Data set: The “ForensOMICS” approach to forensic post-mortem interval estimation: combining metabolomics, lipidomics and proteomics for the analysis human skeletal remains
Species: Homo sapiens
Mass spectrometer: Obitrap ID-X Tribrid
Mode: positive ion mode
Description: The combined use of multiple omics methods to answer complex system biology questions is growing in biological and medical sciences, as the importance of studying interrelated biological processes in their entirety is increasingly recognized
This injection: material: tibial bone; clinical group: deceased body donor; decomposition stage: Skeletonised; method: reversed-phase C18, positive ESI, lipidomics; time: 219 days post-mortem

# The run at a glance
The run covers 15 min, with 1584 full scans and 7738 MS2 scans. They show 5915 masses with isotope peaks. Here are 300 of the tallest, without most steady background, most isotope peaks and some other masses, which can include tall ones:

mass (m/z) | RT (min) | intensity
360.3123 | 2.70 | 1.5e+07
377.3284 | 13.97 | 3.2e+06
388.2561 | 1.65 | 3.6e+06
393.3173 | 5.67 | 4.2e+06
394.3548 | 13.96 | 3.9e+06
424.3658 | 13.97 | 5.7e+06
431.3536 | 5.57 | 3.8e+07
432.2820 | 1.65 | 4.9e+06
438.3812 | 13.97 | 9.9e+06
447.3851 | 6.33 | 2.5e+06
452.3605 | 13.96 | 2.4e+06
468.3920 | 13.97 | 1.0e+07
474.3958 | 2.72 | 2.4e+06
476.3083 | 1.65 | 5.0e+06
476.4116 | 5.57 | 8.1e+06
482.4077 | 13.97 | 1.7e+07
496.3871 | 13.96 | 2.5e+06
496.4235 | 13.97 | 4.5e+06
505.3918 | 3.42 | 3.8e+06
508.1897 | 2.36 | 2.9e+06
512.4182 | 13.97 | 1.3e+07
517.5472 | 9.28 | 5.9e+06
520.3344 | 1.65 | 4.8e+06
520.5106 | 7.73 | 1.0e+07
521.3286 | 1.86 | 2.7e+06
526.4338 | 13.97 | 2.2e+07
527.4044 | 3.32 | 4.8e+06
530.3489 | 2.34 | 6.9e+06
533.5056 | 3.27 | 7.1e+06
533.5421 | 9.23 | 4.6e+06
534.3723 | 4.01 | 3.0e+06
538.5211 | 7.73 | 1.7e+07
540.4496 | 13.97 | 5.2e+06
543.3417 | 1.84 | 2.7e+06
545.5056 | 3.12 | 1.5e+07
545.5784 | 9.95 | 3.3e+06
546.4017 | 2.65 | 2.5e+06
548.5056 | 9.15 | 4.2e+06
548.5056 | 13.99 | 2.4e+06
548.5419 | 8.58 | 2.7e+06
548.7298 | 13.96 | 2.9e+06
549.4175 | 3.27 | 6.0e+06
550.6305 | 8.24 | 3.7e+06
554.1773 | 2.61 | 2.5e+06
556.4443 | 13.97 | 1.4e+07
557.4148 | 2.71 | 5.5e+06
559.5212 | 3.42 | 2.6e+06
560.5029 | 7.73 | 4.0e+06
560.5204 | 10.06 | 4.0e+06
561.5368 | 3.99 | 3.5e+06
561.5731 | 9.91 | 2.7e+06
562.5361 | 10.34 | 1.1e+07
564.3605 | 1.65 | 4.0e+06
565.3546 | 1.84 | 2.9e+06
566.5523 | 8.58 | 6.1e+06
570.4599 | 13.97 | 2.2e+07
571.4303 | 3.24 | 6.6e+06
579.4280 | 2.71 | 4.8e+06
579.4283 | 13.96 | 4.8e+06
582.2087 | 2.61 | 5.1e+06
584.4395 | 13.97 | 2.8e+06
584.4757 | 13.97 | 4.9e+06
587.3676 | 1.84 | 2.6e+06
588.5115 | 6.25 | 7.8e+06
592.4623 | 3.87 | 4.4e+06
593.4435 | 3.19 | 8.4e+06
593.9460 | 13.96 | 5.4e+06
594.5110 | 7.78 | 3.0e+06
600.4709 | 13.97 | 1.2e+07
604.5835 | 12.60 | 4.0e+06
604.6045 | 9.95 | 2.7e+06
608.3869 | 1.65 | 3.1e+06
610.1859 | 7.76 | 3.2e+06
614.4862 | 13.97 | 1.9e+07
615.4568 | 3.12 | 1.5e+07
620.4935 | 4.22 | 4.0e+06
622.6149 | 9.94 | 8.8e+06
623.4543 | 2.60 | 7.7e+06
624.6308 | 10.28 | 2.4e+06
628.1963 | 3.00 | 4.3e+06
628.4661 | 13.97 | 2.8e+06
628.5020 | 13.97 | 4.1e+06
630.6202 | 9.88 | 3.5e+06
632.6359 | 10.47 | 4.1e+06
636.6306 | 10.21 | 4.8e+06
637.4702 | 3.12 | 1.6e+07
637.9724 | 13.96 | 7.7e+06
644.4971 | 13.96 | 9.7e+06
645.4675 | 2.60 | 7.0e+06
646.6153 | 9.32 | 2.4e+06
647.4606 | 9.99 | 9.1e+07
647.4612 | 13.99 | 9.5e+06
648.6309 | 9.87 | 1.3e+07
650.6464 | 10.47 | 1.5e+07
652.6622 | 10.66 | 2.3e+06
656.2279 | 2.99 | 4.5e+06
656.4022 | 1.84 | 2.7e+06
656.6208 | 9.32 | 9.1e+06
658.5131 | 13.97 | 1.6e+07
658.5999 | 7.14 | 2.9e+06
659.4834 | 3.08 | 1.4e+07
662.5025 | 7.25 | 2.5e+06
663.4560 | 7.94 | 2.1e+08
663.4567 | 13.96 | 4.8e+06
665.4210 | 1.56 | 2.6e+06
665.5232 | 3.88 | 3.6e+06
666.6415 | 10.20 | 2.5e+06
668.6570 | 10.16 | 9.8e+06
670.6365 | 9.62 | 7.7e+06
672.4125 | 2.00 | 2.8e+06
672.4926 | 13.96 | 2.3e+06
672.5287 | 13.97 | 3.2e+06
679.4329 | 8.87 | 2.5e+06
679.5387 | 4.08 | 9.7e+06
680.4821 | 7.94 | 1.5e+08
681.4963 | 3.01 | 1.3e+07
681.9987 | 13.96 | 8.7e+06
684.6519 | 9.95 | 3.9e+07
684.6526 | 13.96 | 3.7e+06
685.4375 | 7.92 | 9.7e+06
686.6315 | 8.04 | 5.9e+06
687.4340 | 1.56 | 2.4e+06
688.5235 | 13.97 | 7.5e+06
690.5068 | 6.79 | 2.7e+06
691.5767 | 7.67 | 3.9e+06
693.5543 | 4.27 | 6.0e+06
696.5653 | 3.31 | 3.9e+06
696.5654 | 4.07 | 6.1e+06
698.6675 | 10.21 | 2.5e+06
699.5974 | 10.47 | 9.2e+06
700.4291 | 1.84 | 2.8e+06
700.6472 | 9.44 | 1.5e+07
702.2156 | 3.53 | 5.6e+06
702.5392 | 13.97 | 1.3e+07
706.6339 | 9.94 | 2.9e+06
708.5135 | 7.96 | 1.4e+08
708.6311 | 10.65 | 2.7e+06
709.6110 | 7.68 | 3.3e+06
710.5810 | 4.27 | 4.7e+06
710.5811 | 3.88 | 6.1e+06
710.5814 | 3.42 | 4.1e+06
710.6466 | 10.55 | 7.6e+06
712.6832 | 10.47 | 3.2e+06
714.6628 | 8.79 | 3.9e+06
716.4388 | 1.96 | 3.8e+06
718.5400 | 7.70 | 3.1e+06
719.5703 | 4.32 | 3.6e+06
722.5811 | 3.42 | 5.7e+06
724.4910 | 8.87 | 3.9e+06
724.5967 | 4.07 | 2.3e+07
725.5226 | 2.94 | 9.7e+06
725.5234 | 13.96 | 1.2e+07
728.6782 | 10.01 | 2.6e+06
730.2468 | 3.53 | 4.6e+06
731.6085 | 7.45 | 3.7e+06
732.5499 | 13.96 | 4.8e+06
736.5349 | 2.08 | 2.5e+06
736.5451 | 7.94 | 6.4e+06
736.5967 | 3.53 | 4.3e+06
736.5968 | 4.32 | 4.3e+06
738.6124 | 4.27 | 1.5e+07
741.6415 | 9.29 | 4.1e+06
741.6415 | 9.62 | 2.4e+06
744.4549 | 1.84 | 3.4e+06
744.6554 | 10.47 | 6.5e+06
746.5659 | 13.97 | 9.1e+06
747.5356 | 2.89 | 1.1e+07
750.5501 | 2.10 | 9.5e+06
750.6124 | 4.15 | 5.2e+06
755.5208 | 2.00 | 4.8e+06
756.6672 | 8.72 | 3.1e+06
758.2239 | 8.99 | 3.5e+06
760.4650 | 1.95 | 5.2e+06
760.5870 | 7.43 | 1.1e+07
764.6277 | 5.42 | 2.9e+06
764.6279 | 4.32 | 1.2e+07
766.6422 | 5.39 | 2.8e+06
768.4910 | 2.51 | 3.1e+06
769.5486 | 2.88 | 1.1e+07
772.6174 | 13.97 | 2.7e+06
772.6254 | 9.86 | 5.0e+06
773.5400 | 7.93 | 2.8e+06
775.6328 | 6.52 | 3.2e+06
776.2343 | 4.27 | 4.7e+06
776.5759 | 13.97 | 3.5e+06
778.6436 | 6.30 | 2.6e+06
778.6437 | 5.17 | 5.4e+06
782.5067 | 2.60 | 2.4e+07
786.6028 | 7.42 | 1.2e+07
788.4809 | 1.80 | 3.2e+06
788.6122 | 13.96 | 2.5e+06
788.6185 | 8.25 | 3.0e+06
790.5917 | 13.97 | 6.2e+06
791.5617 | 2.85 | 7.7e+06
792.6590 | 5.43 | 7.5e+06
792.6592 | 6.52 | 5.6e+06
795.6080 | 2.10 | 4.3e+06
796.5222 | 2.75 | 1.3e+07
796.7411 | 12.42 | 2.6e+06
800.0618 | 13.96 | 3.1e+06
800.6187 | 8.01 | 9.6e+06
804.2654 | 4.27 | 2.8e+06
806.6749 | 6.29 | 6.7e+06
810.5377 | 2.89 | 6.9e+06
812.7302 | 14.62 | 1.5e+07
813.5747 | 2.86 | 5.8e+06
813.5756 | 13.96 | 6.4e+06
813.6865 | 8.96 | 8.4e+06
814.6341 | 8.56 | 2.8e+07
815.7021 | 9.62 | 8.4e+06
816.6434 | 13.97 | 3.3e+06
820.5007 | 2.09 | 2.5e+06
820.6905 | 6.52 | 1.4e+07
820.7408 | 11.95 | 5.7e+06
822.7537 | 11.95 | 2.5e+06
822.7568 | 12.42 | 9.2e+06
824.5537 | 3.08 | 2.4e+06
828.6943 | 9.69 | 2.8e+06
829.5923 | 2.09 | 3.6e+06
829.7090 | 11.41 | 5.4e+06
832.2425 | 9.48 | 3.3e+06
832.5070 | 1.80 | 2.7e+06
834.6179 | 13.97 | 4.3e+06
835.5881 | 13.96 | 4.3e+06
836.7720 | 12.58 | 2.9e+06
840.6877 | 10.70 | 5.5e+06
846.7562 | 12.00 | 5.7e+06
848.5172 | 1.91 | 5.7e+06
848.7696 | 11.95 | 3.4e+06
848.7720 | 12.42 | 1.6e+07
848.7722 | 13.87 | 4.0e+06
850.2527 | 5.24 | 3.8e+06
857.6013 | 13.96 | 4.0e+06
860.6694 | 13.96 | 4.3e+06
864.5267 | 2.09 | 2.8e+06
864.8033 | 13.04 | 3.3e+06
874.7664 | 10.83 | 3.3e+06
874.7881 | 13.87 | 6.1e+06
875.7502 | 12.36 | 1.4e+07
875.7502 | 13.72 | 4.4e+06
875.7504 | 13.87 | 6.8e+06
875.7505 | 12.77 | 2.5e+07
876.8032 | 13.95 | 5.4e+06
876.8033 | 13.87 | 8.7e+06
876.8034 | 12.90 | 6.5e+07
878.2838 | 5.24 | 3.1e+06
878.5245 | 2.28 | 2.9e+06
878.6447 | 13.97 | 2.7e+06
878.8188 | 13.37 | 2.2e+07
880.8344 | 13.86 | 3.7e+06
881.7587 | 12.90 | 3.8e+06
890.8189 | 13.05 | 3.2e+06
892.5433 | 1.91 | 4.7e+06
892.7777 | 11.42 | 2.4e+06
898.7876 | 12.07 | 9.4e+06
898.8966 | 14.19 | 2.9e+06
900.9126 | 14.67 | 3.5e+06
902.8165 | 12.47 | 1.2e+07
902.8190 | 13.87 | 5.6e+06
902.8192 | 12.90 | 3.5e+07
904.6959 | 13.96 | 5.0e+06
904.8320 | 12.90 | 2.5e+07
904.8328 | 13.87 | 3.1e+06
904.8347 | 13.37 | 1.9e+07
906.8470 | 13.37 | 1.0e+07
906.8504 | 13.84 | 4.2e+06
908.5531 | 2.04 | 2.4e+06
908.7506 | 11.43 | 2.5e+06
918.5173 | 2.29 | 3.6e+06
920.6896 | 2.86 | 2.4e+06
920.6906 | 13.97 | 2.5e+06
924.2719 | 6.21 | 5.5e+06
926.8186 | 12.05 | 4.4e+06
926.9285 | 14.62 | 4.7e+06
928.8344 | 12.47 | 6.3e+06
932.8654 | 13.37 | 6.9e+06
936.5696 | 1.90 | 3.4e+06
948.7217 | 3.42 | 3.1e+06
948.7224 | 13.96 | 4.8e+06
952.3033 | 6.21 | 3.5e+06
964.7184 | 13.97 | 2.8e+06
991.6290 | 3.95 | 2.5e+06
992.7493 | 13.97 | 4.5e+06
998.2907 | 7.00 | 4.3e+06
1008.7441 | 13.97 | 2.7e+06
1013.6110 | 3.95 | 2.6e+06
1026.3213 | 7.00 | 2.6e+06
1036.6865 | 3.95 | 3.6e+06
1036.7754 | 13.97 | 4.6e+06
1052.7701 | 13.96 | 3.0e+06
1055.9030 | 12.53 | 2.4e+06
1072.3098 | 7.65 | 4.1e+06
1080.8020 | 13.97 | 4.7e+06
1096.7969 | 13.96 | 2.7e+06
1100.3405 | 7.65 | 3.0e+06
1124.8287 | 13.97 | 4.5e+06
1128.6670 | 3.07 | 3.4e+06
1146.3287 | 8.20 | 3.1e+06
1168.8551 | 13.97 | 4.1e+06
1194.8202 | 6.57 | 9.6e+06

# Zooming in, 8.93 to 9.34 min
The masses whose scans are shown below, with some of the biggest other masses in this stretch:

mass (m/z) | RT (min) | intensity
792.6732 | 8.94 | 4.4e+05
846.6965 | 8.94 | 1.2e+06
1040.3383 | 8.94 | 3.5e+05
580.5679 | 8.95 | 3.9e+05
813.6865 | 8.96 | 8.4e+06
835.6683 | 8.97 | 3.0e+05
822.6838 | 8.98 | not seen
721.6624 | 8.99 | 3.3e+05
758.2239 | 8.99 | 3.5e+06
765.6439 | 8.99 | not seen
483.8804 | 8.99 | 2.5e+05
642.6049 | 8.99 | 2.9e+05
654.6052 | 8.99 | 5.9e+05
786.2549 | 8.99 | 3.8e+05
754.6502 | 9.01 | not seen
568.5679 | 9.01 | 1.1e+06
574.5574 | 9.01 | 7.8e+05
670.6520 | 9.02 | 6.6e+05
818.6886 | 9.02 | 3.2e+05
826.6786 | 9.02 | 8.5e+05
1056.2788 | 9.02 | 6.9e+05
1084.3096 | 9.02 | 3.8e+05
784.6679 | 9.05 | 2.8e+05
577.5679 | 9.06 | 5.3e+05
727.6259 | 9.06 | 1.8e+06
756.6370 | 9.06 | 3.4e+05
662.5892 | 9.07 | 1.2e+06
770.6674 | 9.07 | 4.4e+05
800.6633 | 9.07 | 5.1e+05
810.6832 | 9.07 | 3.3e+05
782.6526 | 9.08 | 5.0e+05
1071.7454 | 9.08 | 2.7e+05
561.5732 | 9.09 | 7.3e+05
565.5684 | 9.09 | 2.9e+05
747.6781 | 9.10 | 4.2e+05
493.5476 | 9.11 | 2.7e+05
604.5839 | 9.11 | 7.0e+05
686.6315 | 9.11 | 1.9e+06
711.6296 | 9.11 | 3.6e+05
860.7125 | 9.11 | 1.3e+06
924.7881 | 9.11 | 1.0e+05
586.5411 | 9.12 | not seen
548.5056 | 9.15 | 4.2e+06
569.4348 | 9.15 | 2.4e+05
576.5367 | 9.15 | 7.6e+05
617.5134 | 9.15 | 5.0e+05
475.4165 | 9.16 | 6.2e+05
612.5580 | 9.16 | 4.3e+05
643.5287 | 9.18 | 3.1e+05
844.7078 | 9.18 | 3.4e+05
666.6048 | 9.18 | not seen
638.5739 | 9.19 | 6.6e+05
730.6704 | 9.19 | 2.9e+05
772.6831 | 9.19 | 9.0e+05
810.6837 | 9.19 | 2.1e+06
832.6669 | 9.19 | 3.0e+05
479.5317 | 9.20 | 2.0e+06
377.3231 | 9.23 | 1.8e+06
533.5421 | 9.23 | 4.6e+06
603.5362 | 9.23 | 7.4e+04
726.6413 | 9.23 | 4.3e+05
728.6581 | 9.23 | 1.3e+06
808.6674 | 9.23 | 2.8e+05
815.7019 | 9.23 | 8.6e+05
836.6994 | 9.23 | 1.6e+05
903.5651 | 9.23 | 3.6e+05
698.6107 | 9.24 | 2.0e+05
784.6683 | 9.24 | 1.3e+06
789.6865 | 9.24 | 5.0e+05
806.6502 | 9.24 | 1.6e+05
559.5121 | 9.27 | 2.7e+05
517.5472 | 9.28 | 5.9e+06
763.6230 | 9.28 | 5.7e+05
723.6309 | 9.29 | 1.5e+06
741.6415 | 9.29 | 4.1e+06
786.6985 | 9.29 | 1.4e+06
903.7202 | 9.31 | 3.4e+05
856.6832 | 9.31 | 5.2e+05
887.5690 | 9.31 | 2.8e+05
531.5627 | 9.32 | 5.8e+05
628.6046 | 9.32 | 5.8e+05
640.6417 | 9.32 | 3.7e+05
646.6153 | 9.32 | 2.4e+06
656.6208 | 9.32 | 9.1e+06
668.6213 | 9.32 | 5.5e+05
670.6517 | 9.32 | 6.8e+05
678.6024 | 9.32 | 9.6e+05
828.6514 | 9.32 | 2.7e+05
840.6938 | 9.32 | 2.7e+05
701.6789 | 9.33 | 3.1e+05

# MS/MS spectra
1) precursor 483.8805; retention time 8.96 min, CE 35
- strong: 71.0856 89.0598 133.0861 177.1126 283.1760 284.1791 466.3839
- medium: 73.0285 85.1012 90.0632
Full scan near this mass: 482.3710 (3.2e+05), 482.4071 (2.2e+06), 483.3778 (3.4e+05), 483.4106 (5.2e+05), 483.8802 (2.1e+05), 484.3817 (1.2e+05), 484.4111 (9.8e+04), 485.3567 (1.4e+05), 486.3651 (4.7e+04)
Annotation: Small ions: 89.0598 C4H9O2+, 85.1012 C6H13+, 73.0285 C3H5O2+, 71.0856 C5H11+. Possible markers: 89.0598 (polyethylene glycol unit). The spectrum may be mixed.

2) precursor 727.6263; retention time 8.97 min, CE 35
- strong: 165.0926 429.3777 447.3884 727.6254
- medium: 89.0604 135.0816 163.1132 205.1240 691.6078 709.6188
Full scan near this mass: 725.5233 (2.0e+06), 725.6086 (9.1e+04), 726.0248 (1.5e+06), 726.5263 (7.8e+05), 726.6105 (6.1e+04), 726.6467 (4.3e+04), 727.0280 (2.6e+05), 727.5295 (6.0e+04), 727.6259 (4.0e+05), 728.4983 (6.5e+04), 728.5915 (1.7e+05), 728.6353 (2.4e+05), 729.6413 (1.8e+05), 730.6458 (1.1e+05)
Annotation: Tentative composition C47H83O5+. A better scan would help confirm this.

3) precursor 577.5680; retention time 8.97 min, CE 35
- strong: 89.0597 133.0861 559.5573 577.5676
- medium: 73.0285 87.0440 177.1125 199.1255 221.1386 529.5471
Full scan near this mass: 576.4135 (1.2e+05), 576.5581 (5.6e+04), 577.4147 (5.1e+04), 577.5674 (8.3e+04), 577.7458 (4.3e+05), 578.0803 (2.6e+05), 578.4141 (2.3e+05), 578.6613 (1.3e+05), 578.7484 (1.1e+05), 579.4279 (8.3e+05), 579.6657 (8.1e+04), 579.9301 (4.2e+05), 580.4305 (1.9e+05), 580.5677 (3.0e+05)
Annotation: Neutral losses: H2O to 559.5573. Small ions: 89.0597 C4H9O2+, 87.0440 C4H7O2+, 73.0285 C3H5O2+. Possible markers: 89.0597 (polyethylene glycol unit). The spectrum may be mixed.

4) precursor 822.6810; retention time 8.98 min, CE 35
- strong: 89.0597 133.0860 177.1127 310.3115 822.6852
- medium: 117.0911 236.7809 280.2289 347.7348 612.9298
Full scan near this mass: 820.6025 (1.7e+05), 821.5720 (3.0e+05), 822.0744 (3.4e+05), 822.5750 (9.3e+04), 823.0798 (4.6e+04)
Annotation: Small ions: 117.0911 C6H13O2+, 89.0597 C4H9O2+. Possible markers: 89.0597 (polyethylene glycol unit).

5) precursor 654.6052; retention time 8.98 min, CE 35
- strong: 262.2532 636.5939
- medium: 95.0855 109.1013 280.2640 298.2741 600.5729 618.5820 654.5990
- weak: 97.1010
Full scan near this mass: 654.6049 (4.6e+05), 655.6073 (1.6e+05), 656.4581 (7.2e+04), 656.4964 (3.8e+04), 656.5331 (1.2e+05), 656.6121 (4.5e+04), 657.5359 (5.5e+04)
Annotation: Tentatively the lipid Cer 40:1;O4 (C40H79NO5, [M+H]+).
Annotated peaks: 654.5990 precursor; 636.5939 C40H78NO4+; 618.5820 C40H76NO3+; 600.5729 C40H74NO2+; 298.2741 C18H36NO2+; 280.2640 C18H34NO+; 262.2532 C18H32N+; 109.1013 C8H13+; 97.1010 C7H13+; 95.0855 C7H11+

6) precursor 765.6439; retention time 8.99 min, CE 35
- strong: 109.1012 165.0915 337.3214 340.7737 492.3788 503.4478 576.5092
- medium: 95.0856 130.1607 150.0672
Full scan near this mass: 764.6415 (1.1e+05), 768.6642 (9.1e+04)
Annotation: Tentative composition C46H86NO7+. What was isolated is the M+1 isotope of that ion.

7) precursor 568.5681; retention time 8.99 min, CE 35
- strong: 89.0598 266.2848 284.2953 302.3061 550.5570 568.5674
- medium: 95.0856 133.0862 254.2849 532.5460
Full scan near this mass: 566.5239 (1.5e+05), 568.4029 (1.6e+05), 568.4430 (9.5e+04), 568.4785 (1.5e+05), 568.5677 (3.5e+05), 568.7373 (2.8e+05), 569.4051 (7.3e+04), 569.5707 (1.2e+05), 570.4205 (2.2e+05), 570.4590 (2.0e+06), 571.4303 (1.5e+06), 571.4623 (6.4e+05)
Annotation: [M+H]+ of C36H73NO3. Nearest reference: Cer 36:0;O2; the fit is partial.
Annotated peaks: 568.5674 precursor; 550.5570 C36H72NO2+; 532.5460 C36H70NO+; 302.3061 C18H40NO2+; 284.2953 C18H38NO+; 266.2848 C18H36N+; 254.2849 C17H36N+; 95.0856 C7H11+

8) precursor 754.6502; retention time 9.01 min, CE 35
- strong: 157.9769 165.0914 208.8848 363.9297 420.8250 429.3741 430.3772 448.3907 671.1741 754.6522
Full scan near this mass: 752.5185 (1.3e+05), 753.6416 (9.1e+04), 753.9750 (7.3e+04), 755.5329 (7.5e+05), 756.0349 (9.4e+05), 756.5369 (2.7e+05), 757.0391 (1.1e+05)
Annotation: Small ions: 165.0914 C10H13O2+.

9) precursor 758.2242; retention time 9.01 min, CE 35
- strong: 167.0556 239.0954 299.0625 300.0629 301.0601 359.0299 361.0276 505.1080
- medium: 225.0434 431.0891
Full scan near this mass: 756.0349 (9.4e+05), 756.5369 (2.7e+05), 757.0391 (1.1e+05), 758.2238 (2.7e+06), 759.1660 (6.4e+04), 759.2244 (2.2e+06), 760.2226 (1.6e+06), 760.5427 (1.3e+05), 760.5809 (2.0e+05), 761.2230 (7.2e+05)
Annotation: Unknown.

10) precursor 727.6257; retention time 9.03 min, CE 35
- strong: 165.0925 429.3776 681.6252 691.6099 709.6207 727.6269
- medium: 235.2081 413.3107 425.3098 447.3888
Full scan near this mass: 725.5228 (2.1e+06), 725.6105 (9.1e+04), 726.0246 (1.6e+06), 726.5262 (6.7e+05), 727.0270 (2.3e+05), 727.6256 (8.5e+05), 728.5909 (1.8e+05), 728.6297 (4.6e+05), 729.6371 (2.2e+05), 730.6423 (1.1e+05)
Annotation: Tentative composition C47H83O5+. A better scan would help confirm this.

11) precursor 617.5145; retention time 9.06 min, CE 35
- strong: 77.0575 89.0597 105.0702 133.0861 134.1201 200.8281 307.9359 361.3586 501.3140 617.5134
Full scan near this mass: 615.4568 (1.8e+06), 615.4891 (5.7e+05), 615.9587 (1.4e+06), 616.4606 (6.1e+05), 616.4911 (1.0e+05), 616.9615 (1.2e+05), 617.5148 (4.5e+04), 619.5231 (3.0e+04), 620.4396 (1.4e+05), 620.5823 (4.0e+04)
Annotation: Tentative composition C39H69O5+. A better scan would help confirm this. The spectrum may be mixed.

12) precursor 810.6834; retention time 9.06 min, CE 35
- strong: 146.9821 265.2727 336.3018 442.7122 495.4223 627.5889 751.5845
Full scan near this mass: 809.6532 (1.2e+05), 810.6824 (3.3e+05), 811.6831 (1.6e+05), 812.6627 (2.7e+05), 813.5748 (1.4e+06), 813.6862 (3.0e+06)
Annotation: Tentative composition C48H92NO8+.

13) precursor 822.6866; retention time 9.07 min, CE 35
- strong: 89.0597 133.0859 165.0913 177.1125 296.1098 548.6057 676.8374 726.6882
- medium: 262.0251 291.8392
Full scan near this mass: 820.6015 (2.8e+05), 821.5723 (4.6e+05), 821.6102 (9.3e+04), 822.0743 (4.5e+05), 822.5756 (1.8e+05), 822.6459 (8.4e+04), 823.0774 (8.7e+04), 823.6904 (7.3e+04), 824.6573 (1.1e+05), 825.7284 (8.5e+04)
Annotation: Small ions: 165.0913 C10H13O2+, 89.0597 C4H9O2+. Possible markers: 89.0597 (polyethylene glycol unit).

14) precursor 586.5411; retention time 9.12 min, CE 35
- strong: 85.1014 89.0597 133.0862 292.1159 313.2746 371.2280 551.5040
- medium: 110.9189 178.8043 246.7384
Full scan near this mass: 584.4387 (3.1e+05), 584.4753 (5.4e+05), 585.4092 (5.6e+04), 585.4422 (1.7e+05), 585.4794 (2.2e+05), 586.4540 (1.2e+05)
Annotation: DG 16:0_16:0, C35H68O5, [M+NH4]+; diacylglycerol by its class-specific fragments.
Annotated peaks: 551.5040 C35H67O4+; 313.2746 C19H37O3+; 85.1014 C6H13+

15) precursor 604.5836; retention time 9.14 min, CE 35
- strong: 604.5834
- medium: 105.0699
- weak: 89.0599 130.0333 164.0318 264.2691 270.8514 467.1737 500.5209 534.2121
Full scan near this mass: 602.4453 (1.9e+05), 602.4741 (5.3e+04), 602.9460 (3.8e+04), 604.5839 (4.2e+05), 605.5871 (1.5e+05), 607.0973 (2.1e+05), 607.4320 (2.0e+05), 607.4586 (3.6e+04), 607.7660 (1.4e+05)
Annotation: Ranked ion formulas (unconfirmed): C43H74N+ 0.84. Assuming C43H74N+: assigned ions: 500.5209 C35H66N+, 105.0699 C8H9+.

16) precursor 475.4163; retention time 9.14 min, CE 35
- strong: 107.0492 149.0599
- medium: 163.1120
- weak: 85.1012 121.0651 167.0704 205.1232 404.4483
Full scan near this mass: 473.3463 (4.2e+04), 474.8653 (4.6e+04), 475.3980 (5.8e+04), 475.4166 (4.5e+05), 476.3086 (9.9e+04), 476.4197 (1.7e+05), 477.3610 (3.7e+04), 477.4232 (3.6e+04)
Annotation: Tentatively octadecyl 3-(3-tert-butyl-4-hydroxyphenyl)propanoate, CCCCCCCCCCCCCCCCCCOC(=O)CCc1ccc(O)c(C(C)(C)C)c1 or a related isomer (C31H54O3, [M+H]+). Class: Fatty Acyls.
Structure candidates for C31H54O3 [M+H]+, most likely first: octadecyl 3-(3-tert-butyl-4-hydroxyphenyl)propanoate, CCCCCCCCCCCCCCCCCCOC(=O)CCc1ccc(O)c(C(C)(C)C)c1 0.41; tetradecyl 3-(3,5-ditert-butyl-4-hydroxyphenyl)propanoate, CCCCCCCCCCCCCCOC(=O)CCc1cc(C(C)(C)C)c(O)c(C(C)(C)C)c1 0.04; something else 0.55
Annotated peaks: 163.1120 C11H15O+; 149.0599 C9H9O2+; 107.0492 C7H7O+

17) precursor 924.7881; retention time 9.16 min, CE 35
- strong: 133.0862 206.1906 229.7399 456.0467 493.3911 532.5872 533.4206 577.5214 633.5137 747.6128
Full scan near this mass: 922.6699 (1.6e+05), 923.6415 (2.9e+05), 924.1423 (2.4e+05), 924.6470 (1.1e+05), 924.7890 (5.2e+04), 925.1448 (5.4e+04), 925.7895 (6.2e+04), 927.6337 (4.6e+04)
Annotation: Tentative composition C55H106NO9+. A better scan would help confirm this. The spectrum may be mixed.

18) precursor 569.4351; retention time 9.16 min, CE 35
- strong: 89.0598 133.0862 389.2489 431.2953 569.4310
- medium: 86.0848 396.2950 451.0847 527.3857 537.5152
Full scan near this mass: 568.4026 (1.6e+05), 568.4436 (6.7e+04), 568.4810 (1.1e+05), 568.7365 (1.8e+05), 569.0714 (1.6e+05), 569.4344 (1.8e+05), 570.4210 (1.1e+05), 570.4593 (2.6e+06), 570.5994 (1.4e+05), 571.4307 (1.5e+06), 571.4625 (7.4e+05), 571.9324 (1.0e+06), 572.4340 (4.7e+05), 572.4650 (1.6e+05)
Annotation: Tentative composition C35H62KO3+. Another ion of the same compound would help confirm this.

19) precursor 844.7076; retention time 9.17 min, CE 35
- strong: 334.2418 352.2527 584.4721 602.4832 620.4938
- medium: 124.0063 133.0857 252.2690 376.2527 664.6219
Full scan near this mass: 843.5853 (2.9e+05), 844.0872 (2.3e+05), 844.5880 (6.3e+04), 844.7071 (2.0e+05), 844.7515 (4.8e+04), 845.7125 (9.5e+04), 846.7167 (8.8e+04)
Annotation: Not annotated. The spectrum may be mixed.

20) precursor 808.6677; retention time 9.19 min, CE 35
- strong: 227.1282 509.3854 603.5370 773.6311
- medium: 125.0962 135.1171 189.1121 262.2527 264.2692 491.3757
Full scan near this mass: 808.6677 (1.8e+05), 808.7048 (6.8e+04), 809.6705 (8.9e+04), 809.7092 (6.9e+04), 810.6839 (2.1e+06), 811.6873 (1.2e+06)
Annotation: Tentative composition C48H90NO8+.
Annotated peaks: 773.6311 C48H85O7+; 603.5370 C39H71O4+; 509.3854 C30H53O6+; 264.2692 C18H34N+; 262.2527 C18H32N+; 227.1282 C12H19O4+; 189.1121 C9H17O4+; 135.1171 C10H15+; 125.0962 C8H13O+

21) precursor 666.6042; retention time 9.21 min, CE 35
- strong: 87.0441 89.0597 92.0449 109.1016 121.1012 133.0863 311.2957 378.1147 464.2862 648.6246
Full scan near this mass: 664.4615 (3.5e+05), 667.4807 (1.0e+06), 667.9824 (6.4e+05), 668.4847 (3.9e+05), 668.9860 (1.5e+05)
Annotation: Tentative composition C41H80NO5+.
Annotated peaks: 311.2957 C20H39O2+; 121.1012 C9H13+; 109.1016 C8H13+; 87.0441 C4H7O2+

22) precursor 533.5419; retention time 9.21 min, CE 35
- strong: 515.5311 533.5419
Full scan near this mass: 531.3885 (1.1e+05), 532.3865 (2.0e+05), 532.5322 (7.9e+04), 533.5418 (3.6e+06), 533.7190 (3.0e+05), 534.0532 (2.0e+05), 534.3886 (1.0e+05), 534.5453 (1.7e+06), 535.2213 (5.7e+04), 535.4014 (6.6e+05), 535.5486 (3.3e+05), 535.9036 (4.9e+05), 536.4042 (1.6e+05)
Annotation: The ion is C35H69N2O+. A better scan would help confirm this.
Annotated peaks: 533.5419 precursor; 515.5311 C35H67N2+

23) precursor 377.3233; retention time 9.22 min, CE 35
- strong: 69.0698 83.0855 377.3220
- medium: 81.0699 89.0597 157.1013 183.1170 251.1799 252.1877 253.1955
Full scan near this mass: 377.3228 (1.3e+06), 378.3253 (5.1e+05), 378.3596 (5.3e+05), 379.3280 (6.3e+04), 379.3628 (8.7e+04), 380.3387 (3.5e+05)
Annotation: Likely formula C28H44O2 ([M+H-2H2O]+, ion C28H41+). Class: Steroids and steroid derivatives.
Structure candidates for C28H44O2 [M+H-2H2O]+, most likely first: 5,6-Epoxyergosterol, CC(C)C(C)C=CC(C)C1CCC2C3=CC4OC45CC(O)CCC5(C)C3CCC21C 0.20; CC(C)C(C)C=CC(C)C1CCC2C3=CCC4(O)CC(O)CCC4(C)C3=CCC21C (in silico) 0.04; CC(C)C(C)C=CC(C)C1CCC2C3=CC(O)C4=CC(O)CCC4(C)C3CCC21C (in silico) 0.04; something else 0.72
Annotated peaks: 377.3220 precursor; 253.1955 C19H25+; 252.1877 C19H24+•; 251.1799 C19H23+; 183.1170 C14H15+; 157.1013 C12H13+; 83.0855 C6H11+; 81.0699 C6H9+; 69.0698 C5H9+

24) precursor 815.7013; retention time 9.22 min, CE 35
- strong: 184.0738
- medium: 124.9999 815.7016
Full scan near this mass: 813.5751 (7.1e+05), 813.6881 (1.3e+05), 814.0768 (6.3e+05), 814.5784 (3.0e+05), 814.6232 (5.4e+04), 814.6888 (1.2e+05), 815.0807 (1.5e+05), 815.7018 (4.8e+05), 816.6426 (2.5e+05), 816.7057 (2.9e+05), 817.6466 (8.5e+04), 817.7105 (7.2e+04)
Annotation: Lipid: SM 42:1;O2 (C47H95N2O6P, [M+H]+).
Annotated peaks: 815.7016 precursor; 184.0738 C5H15NO4P+; 124.9999 C2H6O4P+

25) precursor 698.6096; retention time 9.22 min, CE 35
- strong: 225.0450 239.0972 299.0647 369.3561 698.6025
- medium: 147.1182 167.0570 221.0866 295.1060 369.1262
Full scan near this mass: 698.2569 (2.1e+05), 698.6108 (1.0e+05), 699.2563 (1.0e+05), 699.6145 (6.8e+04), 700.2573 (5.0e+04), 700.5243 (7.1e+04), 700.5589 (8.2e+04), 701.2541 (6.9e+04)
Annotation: Unknown. The spectrum may be mixed.

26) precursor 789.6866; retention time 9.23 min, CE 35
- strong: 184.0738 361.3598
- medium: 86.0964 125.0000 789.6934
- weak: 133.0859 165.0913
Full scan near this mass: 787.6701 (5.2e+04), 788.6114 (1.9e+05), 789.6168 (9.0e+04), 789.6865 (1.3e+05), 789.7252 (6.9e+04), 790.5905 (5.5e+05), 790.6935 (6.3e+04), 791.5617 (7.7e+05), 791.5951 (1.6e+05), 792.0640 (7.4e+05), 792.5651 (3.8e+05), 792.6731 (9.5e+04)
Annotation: Likely formula C45H93N2O6P ([M+H]+, ion C45H94N2O6P+). Class: Sphingolipids.
Annotated peaks: 789.6934 precursor; 184.0738 C5H15NO4P+; 125.0000 C2H6O4P+; 86.0964 C5H12N+

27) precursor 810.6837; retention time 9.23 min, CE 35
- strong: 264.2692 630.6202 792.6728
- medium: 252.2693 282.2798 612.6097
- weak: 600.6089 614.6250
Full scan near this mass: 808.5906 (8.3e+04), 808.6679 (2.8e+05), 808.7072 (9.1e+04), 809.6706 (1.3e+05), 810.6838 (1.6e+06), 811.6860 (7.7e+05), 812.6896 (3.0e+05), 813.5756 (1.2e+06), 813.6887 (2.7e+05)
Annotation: Fragments are those of a hexosylceramide. Mass fits HexCer 18:1;O2/24:1, C48H91NO8, as [M+H]+. Double-bond positions are not determined.
Annotated peaks: 792.6728 C48H90NO7+; 630.6202 C42H80NO2+; 612.6097 C42H78NO+; 282.2798 C18H36NO+; 264.2692 C18H34N+; 252.2693 C17H34N+

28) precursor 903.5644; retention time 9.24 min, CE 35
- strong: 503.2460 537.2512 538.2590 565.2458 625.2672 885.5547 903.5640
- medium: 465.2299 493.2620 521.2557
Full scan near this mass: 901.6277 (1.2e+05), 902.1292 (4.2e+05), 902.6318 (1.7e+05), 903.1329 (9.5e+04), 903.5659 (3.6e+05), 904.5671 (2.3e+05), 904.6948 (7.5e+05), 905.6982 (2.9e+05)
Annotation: Tentatively C=Cc1c(C)c2cc3nc(c4c5nc(cc6[nH]c(cc1[nH]2)c(C)c6CC)C(C)=C5C(=O)OC4(O)C(=O)OC)C(CCC(=O)OCC=C(C)CCCC(C)CCCC(C)CCCC(C)C)C3C or a related isomer (C55H74N4O7, [M+H]+).
Annotated peaks: 903.5640 precursor; 885.5547 C55H73N4O6+; 625.2672 C35H37N4O7+; 565.2458 C33H33N4O5+; 538.2590 C34H36NO5+; 537.2512 C32H33N4O4+; 465.2299 C29H29N4O2+

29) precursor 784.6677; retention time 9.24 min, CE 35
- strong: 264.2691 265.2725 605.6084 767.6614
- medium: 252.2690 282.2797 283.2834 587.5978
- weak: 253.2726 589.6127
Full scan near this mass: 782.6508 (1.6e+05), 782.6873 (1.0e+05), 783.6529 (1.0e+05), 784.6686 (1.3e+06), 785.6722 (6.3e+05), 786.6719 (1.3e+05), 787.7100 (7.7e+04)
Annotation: HexCer 18:1;O2/22:0, C46H89NO8, [M+H]+; hexosylceramide by its class-specific fragments.
Annotated peaks: 282.2797 C18H36NO+; 264.2691 C18H34N+; 252.2690 C17H34N+

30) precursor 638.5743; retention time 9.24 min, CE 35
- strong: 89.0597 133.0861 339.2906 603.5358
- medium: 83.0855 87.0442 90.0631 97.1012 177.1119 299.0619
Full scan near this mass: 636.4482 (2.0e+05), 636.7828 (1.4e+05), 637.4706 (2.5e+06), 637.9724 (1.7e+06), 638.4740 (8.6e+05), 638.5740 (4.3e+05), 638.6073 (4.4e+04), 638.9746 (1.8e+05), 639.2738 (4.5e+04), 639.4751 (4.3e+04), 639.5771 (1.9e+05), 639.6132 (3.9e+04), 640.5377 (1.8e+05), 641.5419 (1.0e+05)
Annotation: Likely formula C39H72O5 ([M+NH4]+, ion C39H76NO5+).
Annotated peaks: 603.5358 C39H71O4+; 339.2906 C21H39O3+; 97.1012 C7H13+; 87.0442 C4H7O2+; 83.0855 C6H11+

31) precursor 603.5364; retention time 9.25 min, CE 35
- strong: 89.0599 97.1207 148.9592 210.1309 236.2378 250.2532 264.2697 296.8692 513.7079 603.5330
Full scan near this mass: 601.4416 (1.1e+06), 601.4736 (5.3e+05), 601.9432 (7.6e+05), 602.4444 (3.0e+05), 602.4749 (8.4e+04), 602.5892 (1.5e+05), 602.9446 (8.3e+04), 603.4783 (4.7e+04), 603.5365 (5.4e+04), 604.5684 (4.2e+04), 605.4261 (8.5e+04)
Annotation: Appears at about the same time as scan 20, which has this ion among its fragments, so it may be a piece formed before the scan. Going by this scan only: The ion is C39H71O4+. A better scan would help confirm this. Much of the strong signal is not assigned to this ion. The spectrum may be mixed.

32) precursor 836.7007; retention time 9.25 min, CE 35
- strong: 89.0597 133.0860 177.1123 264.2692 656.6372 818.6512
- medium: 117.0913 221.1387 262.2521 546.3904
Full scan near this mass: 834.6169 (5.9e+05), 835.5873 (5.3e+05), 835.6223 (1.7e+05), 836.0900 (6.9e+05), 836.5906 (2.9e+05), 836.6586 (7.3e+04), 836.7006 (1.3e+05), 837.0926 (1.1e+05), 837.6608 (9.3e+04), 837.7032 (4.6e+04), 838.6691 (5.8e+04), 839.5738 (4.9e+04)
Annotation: Tentative composition C50H94NO8+. Class: Glycerolipids. A better scan would help confirm this. The spectrum may be mixed.
Annotated peaks: 656.6372 C44H82NO2+; 264.2692 C18H34N+; 117.0913 C6H13O2+

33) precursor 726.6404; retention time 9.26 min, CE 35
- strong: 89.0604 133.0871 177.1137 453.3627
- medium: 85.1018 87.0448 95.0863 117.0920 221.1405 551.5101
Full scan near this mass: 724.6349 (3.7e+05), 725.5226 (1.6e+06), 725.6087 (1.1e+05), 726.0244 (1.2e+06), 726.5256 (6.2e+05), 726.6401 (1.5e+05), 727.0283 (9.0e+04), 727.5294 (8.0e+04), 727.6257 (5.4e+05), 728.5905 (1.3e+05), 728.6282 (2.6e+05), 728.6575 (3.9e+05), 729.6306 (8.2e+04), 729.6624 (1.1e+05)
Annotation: Small ions: 89.0604 C4H9O2+, 87.0448 C4H7O2+, 85.1018 C6H13+. Possible markers: 89.0604 (polyethylene glycol unit). The spectrum may be mixed.

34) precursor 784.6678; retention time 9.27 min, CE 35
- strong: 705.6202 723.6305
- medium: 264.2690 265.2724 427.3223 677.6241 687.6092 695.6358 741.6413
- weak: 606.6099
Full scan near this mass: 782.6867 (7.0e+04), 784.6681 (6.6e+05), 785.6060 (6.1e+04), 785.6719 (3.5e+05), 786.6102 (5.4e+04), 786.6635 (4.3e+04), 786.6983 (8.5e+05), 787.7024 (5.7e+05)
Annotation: Tentative composition C46H90NO8+.

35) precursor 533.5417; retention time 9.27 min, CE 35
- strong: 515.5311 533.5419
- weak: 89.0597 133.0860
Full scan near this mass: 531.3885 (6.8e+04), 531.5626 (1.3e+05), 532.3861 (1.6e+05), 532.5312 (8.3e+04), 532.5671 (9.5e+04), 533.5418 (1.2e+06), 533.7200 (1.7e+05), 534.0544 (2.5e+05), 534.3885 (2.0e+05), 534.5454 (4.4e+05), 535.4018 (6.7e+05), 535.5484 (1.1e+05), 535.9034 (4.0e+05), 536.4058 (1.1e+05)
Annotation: The ion is C35H69N2O+. Class: Fatty Acyls.
Annotated peaks: 533.5419 precursor; 515.5311 C35H67N2+

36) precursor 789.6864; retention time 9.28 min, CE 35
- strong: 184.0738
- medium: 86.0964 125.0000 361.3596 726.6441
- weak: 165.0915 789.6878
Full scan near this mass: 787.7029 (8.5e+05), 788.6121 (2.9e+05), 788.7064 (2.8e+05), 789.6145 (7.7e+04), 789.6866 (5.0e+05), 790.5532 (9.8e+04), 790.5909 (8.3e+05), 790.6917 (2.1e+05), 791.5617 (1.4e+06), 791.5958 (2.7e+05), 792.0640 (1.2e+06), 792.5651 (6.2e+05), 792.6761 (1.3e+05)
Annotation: [M+H]+ of SM 40:0;O2, C45H93N2O6P (rule-based lipid annotation).
Annotated peaks: 789.6878 precursor; 184.0738 C5H15NO4P+; 125.0000 C2H6O4P+; 86.0964 C5H12N+

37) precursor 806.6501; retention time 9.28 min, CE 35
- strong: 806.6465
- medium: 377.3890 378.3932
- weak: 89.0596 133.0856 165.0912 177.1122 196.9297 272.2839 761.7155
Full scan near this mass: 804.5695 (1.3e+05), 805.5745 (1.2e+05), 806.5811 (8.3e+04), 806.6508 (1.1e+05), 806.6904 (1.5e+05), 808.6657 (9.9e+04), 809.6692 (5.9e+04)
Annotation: Appears at about the same time as scan 29, and together they fit one molecule, C46H89NO8, as [M+H]+ there and [M+Na]+ here. That would make the ion C46H89NNaO8+.

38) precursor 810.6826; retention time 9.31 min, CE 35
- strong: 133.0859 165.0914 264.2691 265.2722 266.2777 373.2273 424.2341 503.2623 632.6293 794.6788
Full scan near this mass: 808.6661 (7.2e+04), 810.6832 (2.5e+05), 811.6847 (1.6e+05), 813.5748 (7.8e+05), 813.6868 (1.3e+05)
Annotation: [M+H]+ of HexCer 18:1;O2/24:1, C48H91NO8 (rule-based lipid annotation).
Annotated peaks: 264.2691 C18H34N+; 165.0914 C10H13O2+

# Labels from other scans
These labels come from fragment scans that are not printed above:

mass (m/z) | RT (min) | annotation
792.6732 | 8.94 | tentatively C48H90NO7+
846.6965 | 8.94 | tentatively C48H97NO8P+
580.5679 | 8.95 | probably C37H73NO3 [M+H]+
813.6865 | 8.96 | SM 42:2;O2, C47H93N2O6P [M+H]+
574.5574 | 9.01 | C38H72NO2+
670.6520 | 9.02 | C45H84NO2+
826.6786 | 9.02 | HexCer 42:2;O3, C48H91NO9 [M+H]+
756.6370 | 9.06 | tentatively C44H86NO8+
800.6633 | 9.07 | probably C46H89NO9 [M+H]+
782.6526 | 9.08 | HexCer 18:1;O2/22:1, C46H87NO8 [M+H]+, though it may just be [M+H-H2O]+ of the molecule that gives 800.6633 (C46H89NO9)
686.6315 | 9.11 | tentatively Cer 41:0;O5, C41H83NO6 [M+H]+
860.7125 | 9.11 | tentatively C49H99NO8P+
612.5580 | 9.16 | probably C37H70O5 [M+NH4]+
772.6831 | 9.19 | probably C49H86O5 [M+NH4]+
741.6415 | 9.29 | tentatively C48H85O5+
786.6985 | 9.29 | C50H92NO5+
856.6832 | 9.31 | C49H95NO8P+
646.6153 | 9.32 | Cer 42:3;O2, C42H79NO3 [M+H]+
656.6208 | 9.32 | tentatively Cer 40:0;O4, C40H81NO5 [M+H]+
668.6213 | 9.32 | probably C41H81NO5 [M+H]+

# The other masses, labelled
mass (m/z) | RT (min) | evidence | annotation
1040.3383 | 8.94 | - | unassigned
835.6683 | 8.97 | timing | probably [M+Na]+ of the molecule that gives 813.6865 (SM 42:2;O2)
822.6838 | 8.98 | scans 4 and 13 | unassigned
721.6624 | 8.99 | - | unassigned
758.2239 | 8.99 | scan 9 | unassigned
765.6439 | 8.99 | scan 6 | perhaps an isotope peak of C46H86NO7+ (not in the survey scan, so doubtful)
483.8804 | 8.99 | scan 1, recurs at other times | unassigned (perhaps background, or a peak's tail)
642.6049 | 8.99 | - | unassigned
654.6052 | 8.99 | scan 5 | tentatively Cer 40:1;O4, C40H79NO5 [M+H]+
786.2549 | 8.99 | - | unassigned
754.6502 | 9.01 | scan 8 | unassigned
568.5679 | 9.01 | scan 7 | tentatively Cer 36:0;O2 or an isomer, C36H73NO3 [M+H]+
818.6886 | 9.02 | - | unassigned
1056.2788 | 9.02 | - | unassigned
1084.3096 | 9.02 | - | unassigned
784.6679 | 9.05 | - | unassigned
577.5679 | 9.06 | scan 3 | unassigned
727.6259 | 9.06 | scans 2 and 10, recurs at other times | tentatively C47H83O5+ (perhaps background, or a peak's tail)
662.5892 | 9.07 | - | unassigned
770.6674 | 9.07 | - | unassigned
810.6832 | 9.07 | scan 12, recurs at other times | tentatively C48H92NO8+ (perhaps background, or a peak's tail)
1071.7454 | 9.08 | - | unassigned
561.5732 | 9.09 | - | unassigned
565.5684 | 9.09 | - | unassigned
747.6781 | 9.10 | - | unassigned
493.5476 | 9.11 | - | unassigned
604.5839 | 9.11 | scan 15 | unassigned
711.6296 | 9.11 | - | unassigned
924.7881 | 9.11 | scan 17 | tentatively C55H106NO9+ (the spectrum may be mixed)
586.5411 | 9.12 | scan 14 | DG 16:0_16:0, C35H68O5 [M+NH4]+ (not in the survey scan, so doubtful)
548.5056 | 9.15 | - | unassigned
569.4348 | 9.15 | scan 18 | tentatively C35H62KO3+
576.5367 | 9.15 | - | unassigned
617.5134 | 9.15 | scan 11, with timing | tentatively C39H69O5+ (the spectrum may be mixed), though it may just be [M+Na]+ of the molecule that gives 612.5580 (C37H70O5)
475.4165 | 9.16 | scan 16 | tentatively octadecyl 3-(3-tert-butyl-4-hydroxyphenyl)propanoate or an isomer, C31H54O3 [M+H]+, usually a lab contaminant
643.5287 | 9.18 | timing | probably [M+Na]+ of the molecule that gives 638.5739 (C39H72O5)
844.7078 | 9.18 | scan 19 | unassigned
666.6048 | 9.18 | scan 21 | tentatively C41H80NO5+ (not in the survey scan, so doubtful)
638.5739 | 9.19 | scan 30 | probably C39H72O5 [M+NH4]+
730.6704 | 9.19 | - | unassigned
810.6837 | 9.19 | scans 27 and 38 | HexCer 18:1;O2/24:1, C48H91NO8 [M+H]+
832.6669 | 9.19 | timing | probably [M+Na]+ of the molecule that gives 810.6837 (HexCer 18:1;O2/24:1)
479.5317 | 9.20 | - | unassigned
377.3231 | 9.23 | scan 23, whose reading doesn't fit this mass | unassigned
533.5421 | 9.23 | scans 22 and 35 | probably C35H69N2O+
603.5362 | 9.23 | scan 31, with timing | C39H71O4+, probably an in-source fragment of the molecule that gives 808.6674 (tentatively C48H90NO8+)
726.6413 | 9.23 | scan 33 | unassigned
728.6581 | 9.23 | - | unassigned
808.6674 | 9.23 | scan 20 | tentatively C48H90NO8+
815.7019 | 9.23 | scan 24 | SM 42:1;O2, C47H95N2O6P [M+H]+
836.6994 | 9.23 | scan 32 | tentatively C50H94NO8+ (the spectrum may be mixed)
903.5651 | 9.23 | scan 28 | tentatively C=Cc1c(C)c2cc3nc(c4c5nc(cc6[nH]c(cc1[nH]2)c(C)c6CC)C(C)=C5C(=O)OC4(O)C(=O)OC)C(CCC(=O)OCC=C(C)CCCC(C)CCCC(C)CCCC(C)C)C3C or an isomer, C55H74N4O7 [M+H]+
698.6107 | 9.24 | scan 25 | unassigned
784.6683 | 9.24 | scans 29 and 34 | HexCer 18:1;O2/22:0, C46H89NO8 [M+H]+
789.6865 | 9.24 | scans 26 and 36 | SM 40:0;O2, C45H93N2O6P [M+H]+
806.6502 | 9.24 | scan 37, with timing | probably [M+Na]+ of the molecule that gives 784.6683 (HexCer 18:1;O2/22:0)
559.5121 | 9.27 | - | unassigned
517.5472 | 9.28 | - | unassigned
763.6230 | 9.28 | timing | probably [M+Na]+ of the molecule that gives 741.6415 (tentatively C48H84O5)
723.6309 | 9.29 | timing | probably [M+H-H2O]+ of the molecule that gives 741.6415 (tentatively C48H84O5)
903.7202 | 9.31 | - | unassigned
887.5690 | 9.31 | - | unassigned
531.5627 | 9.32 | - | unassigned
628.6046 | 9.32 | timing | probably [M+H-H2O]+ of the molecule that gives 646.6153 (Cer 42:3;O2)
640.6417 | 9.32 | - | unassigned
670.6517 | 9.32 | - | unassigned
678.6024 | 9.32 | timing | probably [M+Na]+ of the molecule that gives 656.6208 (tentatively Cer 40:0;O4)
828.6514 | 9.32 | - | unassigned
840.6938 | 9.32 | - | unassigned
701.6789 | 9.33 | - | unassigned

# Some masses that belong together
- At 8.96 min, 2 masses probably come from one molecule, SM 42:2;O2 (C47H93N2O6P): 813.6865 [M+H]+ and 835.6683 [M+Na]+.
- At 9.19 min, 2 masses probably come from one molecule, HexCer 18:1;O2/24:1 (C48H91NO8): 810.6837 [M+H]+ and 832.6669 [M+Na]+.
- At 9.19 min, 2 masses probably come from one molecule, C39H72O5: 638.5739 [M+NH4]+ and 643.5287 [M+Na]+.
- At 9.24 min, 2 masses probably come from one molecule, HexCer 18:1;O2/22:0 (C46H89NO8): 784.6683 [M+H]+ and 806.6502 [M+Na]+.
- At 9.29 min, 3 masses probably come from one molecule, C48H84O5: 741.6415 [M+H]+, 763.6230 [M+Na]+ and 723.6309 [M+H-H2O]+.
- At 9.32 min, 2 masses probably come from one molecule, Cer 42:3;O2 (C42H79NO3): 646.6153 [M+H]+ and 628.6046 [M+H-H2O]+.
- At 9.32 min, 2 masses probably come from one molecule, tentatively Cer 40:0;O4 (C40H81NO5): 656.6208 [M+H]+ and 678.6024 [M+Na]+.